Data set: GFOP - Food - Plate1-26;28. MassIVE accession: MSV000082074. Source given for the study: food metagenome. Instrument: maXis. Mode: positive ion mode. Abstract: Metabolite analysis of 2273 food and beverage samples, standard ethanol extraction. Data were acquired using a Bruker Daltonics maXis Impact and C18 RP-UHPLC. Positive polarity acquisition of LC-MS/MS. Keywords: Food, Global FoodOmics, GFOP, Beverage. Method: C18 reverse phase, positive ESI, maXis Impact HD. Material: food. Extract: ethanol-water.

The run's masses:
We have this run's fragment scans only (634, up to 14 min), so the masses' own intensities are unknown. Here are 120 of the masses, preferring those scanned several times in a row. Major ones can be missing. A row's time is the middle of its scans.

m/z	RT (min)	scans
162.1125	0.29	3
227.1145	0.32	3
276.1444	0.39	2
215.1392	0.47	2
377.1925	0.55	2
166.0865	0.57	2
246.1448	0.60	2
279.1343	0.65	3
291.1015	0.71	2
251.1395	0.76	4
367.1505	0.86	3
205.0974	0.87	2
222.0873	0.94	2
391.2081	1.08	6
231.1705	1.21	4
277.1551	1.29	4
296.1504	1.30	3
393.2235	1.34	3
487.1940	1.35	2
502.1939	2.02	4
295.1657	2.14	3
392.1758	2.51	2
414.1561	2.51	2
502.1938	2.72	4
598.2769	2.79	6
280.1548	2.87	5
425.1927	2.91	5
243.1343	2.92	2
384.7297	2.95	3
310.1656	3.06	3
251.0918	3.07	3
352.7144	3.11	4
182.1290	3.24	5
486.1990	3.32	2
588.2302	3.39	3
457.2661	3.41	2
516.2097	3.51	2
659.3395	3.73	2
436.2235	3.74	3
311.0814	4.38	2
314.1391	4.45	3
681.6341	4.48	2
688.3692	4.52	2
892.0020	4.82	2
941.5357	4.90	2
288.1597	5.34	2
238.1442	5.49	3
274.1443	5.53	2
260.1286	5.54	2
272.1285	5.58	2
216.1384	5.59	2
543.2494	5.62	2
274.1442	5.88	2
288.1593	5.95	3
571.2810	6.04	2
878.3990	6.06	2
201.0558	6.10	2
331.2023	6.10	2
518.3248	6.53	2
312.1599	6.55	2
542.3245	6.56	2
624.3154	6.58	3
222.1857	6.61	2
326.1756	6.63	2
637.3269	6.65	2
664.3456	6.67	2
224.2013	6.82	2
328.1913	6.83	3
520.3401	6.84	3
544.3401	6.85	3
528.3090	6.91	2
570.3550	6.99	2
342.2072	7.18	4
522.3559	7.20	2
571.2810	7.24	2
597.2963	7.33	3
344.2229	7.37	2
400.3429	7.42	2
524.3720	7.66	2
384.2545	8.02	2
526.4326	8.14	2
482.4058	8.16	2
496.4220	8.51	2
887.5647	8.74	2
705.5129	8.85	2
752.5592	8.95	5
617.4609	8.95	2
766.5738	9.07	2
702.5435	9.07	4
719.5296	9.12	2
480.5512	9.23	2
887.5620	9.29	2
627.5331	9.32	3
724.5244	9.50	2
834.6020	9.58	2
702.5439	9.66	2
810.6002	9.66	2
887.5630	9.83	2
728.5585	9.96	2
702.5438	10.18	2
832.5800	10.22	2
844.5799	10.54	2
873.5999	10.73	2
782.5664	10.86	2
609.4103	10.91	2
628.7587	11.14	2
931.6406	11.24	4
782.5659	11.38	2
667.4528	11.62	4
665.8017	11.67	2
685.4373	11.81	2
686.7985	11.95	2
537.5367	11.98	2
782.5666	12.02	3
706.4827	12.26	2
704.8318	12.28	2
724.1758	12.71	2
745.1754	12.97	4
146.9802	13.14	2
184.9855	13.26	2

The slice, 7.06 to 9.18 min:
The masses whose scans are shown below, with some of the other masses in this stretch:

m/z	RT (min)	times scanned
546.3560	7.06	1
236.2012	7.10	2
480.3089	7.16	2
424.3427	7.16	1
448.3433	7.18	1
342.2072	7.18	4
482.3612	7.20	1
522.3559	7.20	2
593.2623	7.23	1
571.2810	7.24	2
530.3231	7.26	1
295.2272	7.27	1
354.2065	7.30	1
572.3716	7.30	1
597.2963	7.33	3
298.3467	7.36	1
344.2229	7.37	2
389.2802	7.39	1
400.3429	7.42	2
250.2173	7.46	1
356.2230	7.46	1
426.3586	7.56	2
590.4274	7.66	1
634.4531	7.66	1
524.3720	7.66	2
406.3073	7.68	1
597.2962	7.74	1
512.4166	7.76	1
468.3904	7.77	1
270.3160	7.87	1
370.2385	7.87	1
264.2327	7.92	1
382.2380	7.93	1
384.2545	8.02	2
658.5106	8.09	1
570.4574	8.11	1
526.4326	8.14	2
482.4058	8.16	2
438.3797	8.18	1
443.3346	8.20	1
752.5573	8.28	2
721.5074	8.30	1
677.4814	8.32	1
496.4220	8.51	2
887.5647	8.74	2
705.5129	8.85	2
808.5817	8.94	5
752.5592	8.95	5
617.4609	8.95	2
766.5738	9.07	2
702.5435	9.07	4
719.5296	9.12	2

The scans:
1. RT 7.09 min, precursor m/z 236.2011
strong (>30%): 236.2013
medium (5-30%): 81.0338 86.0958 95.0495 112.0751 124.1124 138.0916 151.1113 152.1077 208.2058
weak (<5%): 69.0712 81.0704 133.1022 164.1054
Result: Probably FA 10:2 amide of piperidine, C15H25NO, as [M+H]+. Estimated probability 0.76.
Peak assignments: 81.0338 C5H5O+; 81.0704 C6H9+; 86.0958 C5H12N+; 95.0495 C6H7O+; 112.0751 C6H10NO+; 124.1124 C8H14N+; 133.1022 C10H13+; 138.0916 C8H12NO+; 151.1113 C10H15O+; 152.1077 C9H14NO+; 208.2058 C14H26N+; 236.2013 C15H26NO+ (precursor)

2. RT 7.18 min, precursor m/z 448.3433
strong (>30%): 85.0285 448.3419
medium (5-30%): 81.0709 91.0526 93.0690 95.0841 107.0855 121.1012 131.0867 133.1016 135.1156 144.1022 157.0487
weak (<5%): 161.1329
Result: The ion is C27H46NO4+. Estimated probability 0.97. Class: Fatty Acyls. A better scan would help confirm this.
Peak assignments: 81.0709 C6H9+; 85.0285 C4H5O2+; 107.0855 C8H11+; 121.1012 C9H13+; 133.1016 C10H13+; 144.1022 C7H14NO2+; 157.0487 C7H9O4+; 161.1329 C12H17+; 448.3419 C27H46NO4+ (precursor)

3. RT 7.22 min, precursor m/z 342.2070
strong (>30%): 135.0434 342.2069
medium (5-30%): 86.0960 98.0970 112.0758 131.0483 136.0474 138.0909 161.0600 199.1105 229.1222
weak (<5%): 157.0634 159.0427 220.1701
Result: The ion is C21H28NO3+. Estimated probability 0.98. Class: Benzodioxoles. A better scan would help confirm this.
Peak assignments: 86.0960 C5H12N+; 98.0970 C6H12N+; 112.0758 C6H10NO+; 135.0434 C8H7O2+; 138.0909 C8H12NO+; 161.0600 C10H9O2+; 220.1701 C14H22NO+; 229.1222 C15H17O2+; 342.2069 C21H28NO3+ (precursor)

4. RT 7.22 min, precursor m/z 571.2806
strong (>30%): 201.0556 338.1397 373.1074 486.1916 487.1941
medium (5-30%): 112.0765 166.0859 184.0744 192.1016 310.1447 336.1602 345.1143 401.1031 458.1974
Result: Tentatively O=C(C1C=CC(c2ccc3c(c2)OCO3)C(C=Cc2ccc3c(c2)OCO3)C1C(=O)N1CCCCC1)N1CCCCC1 or a related isomer (C34H38N2O6, [M+H]+). Estimated probability 0.51. Class: Benzodioxoles.
Candidates for C34H38N2O6 [M+H]+, with the chance of each: O=C(C1C=CC(c2ccc3c(c2)OCO3)C(C=Cc2ccc3c(c2)OCO3)C1C(=O)N1CCCCC1)N1CCCCC1 (29%); O=C(C1C=CC(c2ccc3c(c2)OCO3)C(C(=O)N2CCCCC2)C1C=Cc1ccc2c(c1)OCO2)N1CCCCC1 (13%); Pipercyclobutanamide A(rel), O=C(C=CC1C(C=Cc2ccc3c(c2)OCO3)C(C(=O)N2CCCCC2)C1c1ccc2c(c1)OCO2)N1CCCCC1 (5%); O=C(C=CC1C(c2ccc3c(c2)OCO3)C=CC(C(=O)N2CCCCC2)C1c1ccc2c(c1)OCO2)N1CCCCC1 (5%); O=C(C1C(C=Cc2ccc3c(c2)OCO3)C(C=Cc2ccc3c(c2)OCO3)C1C(=O)N1CCCCC1)N1CCCCC1 (3%); other (45%)
Peak assignments: 112.0765 C6H10NO+; 166.0859 C9H12NO2+; 192.1016 C11H14NO2+; 201.0556 C12H9O3+; 310.1447 C19H20NO3+; 336.1602 C21H22NO3+; 338.1397 C20H20NO4+; 373.1074 C23H17O5+; 401.1031 C24H17O6+; 458.1974 C28H28NO5+; 486.1916 C29H28NO6+

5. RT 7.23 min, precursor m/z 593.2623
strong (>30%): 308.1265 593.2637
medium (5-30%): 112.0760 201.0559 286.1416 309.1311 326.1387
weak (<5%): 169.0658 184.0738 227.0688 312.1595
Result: Elutes with scan 4, and together they fit one molecule, C34H38N2O6, as [M+H]+ there and [M+Na]+ here. So this ion is probably C34H38N2NaO6+.
Peak assignments: 112.0760 C6H10NO+; 169.0658 C12H9O+; 201.0559 C13H8NNa+•; 227.0688 C12H12NaO3+; 286.1416 C15H21NNaO3+; 308.1265 C17H19NNaO3+; 312.1595 C19H22NO3+; 326.1387 C19H20NO4+; 593.2637 C34H38N2NaO6+ (precursor)

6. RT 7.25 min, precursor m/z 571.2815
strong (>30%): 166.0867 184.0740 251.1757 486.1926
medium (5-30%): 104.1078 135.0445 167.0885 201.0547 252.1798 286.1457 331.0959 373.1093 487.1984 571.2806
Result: Low-mass fragments fit 166.0867 C9H12NO2+.

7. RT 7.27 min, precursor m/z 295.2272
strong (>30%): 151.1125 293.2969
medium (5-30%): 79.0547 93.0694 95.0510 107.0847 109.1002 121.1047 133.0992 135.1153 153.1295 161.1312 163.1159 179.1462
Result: Likely formula C18H30O3 ([M+H]+, ion C18H31O3+). Some main peaks are unassigned, so the spectrum may be mixed.

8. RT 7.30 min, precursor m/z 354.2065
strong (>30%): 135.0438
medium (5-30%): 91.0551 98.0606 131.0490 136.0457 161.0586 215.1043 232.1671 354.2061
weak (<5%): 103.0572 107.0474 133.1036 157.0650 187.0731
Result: The ion is C22H28NO3+. Estimated probability 0.96. Class: Benzodioxoles. A better scan would help confirm this.
Peak assignments: 91.0551 C7H7+; 98.0606 C5H8NO+; 131.0490 C9H7O+; 135.0438 C8H7O2+; 354.2061 C22H28NO3+ (precursor)

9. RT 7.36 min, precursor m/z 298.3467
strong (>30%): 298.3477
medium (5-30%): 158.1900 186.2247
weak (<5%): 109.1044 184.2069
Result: The ion is C20H44N+. A better scan would help confirm this.

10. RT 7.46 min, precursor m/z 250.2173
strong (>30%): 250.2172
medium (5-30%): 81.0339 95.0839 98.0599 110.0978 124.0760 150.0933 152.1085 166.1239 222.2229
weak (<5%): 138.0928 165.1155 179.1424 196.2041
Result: A weak lead: FA 12:2 amide of pyrrolidine, C16H27NO, [M+H]+. Estimated probability 0.67.
Peak assignments: 81.0339 C5H5O+; 98.0599 C5H8NO+; 124.0760 C7H10NO+; 165.1155 C10H15NO+•; 179.1424 C12H19O+; 250.2172 C16H28NO+ (precursor)

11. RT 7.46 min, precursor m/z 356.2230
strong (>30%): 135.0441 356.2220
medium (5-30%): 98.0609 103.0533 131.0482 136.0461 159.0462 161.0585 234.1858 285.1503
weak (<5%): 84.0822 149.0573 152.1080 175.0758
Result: The ion is C22H30NO3+. Estimated probability 0.96. Class: Benzodioxoles. A better scan would help confirm this.
Peak assignments: 98.0609 C5H8NO+; 135.0441 C8H7O2+; 152.1080 C9H14NO+; 234.1858 C15H24NO+; 356.2220 C22H30NO3+ (precursor)

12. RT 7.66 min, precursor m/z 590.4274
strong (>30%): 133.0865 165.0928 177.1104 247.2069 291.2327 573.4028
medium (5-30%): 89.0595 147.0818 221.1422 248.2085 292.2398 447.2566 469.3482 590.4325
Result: Tentatively CCCCCCCCCc1ccc(OCCOCCOCCOCCOCCOCCOCCOCCO)cc1 or a related isomer (C31H56O9, [M+NH4]+).

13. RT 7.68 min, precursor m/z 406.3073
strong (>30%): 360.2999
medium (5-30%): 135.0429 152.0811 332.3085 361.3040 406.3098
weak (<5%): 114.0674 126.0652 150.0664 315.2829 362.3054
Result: Likely formula C23H39N3O3 ([M+H]+, ion C23H40N3O3+).

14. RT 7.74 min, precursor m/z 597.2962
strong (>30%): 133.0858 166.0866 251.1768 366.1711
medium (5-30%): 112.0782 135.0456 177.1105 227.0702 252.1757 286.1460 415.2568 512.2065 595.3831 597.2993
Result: Likely formula C36H40N2O6 ([M+H]+, ion C36H41N2O6+). Estimated probability 0.84. Class: Benzodioxoles.
Peak assignments: 166.0866 C9H12NO2+; 227.0702 C14H11O3+; 252.1757 C18H22N+; 286.1460 C20H18N2+•; 366.1711 C22H24NO4+; 512.2065 C31H30NO6+; 597.2993 C36H41N2O6+ (precursor)

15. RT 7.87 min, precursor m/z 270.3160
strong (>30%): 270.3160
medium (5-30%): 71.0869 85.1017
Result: The ion is C18H40N+. Estimated probability 1.00. Class: Organonitrogen compounds.
Peak assignments: 85.1017 C6H13+; 270.3160 C18H40N+ (precursor)

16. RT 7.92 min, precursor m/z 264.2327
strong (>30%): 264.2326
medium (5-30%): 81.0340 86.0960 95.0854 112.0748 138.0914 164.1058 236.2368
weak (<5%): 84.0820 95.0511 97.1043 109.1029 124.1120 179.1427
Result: The ion is C17H30NO+. Estimated probability 1.00.
Peak assignments: 81.0340 C5H5O+; 86.0960 C5H12N+; 95.0854 C7H11+; 124.1120 C8H14N+; 138.0914 C8H12NO+; 179.1427 C12H19O+; 236.2368 C16H30N+; 264.2326 C17H30NO+ (precursor)

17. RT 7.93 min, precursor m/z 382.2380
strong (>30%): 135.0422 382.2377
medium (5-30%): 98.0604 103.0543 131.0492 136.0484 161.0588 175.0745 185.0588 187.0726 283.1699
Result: Low-mass fragments fit 103.0543 C8H7+, 98.0604 C5H8NO+.

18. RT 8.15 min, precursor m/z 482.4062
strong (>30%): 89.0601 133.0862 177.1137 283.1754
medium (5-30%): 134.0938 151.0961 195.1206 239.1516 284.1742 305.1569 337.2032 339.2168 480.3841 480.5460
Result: Likely formula C25H52O7 ([M+NH4]+, ion C25H56NO7+). Estimated probability 0.86. Class: Organooxygen compounds.
Candidates for C25H52O7 [M+NH4]+, with the chance of each: CCCCCCCCCCCCCOCCOCCOCCOCCOCCOCCO (27%); CCCCCCCCCCCC(C)OCCOCCOCCOCCOCCOCCO (in silico) (8%); other (65%)
Peak assignments: 151.0961 C6H15O4+; 283.1754 C12H27O7+

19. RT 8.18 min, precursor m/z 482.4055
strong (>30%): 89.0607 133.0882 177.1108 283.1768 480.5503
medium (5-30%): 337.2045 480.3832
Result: The ion is C25H56NO7+. A better scan would help confirm this.

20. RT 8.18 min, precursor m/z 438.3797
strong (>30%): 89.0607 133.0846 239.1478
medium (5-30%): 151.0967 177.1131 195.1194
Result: Ion formula probably C23H52NO6+. A better scan would help confirm this.

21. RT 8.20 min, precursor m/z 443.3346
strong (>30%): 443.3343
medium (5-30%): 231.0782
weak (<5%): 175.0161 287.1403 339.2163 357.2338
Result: Ion formula probably C23H48NaO6+. This ion alone may not settle the call.

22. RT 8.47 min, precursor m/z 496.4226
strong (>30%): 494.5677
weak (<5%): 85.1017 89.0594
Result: Ion formula probably C26H58NO7+. A better scan would help confirm this. Some main peaks are unassigned, so the spectrum may be mixed.

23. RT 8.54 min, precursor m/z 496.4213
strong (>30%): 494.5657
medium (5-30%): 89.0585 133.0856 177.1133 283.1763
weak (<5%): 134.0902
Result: Likely formula C26H54O7 ([M+NH4]+, ion C26H58NO7+). Some main peaks are unassigned, so the spectrum may be mixed.

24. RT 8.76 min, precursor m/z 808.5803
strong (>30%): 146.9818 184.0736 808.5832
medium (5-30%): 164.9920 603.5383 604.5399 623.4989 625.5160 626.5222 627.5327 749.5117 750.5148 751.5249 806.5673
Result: Ion formula probably C46H81NO8P+. The selected precursor is its M+2 isotope peak. Estimated probability 0.53.

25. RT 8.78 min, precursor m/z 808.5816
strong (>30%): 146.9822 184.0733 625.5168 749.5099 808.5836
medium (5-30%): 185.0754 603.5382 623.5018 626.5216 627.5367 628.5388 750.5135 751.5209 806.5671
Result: Ion formula probably C44H84NNaO8P+. This ion alone may not settle the call. Estimated probability 0.88.
Peak assignments: 146.9822 C2H5NaO4P+; 603.5382 C42H69NO+•; 627.5367 C41H71O4+; 749.5099 C41H75NaO8P+; 808.5836 C44H84NNaO8P+ (precursor)

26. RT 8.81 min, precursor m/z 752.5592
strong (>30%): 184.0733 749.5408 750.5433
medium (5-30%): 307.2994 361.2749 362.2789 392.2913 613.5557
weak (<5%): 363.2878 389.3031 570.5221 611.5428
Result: Ion formula probably C43H79NO7P+.

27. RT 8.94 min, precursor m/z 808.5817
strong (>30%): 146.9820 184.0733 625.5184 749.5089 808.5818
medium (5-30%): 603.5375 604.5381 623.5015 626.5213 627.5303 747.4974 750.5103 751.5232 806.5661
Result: A weak lead: PC 36:2, C44H84NO8P, [M+Na]+. This ion alone may not settle the call. Estimated probability 0.51.
Peak assignments: 146.9820 C2H5NaO4P+; 749.5089 C41H75NaO8P+; 751.5232 C41H77NaO8P+; 808.5818 C44H84NNaO8P+ (precursor)

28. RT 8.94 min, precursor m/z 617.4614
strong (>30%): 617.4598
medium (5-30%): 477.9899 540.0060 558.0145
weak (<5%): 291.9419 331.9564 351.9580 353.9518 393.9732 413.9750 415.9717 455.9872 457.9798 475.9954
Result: Ion formula probably C37H62NO6+. The selected precursor is its M+1 isotope peak.

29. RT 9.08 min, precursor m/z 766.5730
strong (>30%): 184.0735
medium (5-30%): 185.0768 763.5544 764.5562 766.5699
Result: [M+H]+ of PC O-36:5, C44H80NO7P (rule-based lipid annotation).
Peak assignments: 184.0735 C5H15NO4P+; 766.5699 C44H81NO7P+ (precursor)

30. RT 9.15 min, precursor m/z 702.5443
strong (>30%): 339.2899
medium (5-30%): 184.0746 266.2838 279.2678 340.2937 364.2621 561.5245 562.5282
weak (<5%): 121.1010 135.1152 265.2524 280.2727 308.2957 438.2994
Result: The ion is C39H77NO7P+. Estimated probability 1.00. Class: Glycerophospholipids.
Peak assignments: 265.2524 C18H33O+; 266.2838 C18H36N+; 279.2678 C19H35O+; 339.2899 C21H39O3+; 364.2621 C18H39NO4P+; 561.5245 C37H69O3+

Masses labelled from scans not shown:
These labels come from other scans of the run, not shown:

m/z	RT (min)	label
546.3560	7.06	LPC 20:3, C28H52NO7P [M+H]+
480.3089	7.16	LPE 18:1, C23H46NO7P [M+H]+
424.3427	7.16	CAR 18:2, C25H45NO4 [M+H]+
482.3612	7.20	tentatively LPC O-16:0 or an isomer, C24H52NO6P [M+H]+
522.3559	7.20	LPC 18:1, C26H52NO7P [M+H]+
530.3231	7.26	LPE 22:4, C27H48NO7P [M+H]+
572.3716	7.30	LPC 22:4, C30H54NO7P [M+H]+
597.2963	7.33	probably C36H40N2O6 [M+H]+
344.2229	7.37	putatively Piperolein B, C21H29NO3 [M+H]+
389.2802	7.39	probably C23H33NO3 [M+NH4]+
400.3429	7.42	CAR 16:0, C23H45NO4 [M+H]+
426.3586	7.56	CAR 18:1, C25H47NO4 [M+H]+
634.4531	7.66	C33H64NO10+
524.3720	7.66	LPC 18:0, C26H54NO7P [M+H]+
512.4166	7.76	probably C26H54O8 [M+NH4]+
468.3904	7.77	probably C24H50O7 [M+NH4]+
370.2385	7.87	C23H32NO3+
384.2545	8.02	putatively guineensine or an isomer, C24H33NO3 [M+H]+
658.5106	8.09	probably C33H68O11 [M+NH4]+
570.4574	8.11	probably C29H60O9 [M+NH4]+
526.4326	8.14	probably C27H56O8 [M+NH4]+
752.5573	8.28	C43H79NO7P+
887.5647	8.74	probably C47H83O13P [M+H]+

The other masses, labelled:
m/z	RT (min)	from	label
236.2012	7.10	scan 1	likely FA 10:2 amide of piperidine, C15H25NO [M+H]+
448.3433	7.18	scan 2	probably C27H46NO4+
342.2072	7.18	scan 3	probably C21H28NO3+
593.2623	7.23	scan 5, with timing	probably [M+Na]+ of the molecule that gives 571.2810 (C34H38N2O6)
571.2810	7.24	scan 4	tentatively O=C(C1C=CC(c2ccc3c(c2)OCO3)C(C=Cc2ccc3c(c2)OCO3)C1C(=O)N1CCCCC1)N1CCCCC1 or an isomer, C34H38N2O6 [M+H]+
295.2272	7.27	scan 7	probably C18H30O3 [M+H]+ (the spectrum may be mixed)
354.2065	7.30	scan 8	probably C22H28NO3+
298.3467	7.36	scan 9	probably C20H44N+
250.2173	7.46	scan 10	tentatively FA 12:2 amide of pyrrolidine, C16H27NO [M+H]+
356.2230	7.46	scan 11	probably C22H30NO3+
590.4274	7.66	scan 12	tentatively CCCCCCCCCc1ccc(OCCOCCOCCOCCOCCOCCOCCOCCO)cc1 or an isomer, C31H56O9 [M+NH4]+, usually a lab contaminant
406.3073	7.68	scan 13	probably C23H39N3O3 [M+H]+
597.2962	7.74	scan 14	probably C36H40N2O6 [M+H]+
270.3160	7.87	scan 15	C18H40N+
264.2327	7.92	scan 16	C17H30NO+
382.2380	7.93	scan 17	unlabelled
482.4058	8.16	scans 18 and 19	probably C25H52O7 [M+NH4]+
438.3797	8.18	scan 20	tentatively C23H52NO6+
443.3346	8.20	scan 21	tentatively C23H48NaO6+
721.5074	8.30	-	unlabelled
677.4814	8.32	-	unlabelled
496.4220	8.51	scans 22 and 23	probably C26H54O7 [M+NH4]+ (the spectrum may be mixed)
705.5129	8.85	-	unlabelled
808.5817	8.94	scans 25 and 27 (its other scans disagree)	tentatively PC 36:2, C44H84NO8P [M+Na]+
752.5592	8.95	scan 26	tentatively C43H79NO7P+
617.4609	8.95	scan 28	perhaps an isotope peak of C37H62NO6+
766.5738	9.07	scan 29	PC O-36:5, C44H80NO7P [M+H]+
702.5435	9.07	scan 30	C39H77NO7P+
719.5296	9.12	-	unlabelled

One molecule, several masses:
- At 7.24 min, 2 masses probably come from one molecule, tentatively O=C(C1C=CC(c2ccc3c(c2)OCO3)C(C=Cc2ccc3c(c2)OCO3)C1C(=O)N1CCCCC1)N1CCCCC1 or an isomer (C34H38N2O6): 571.2810 [M+H]+ and 593.2623 [M+Na]+.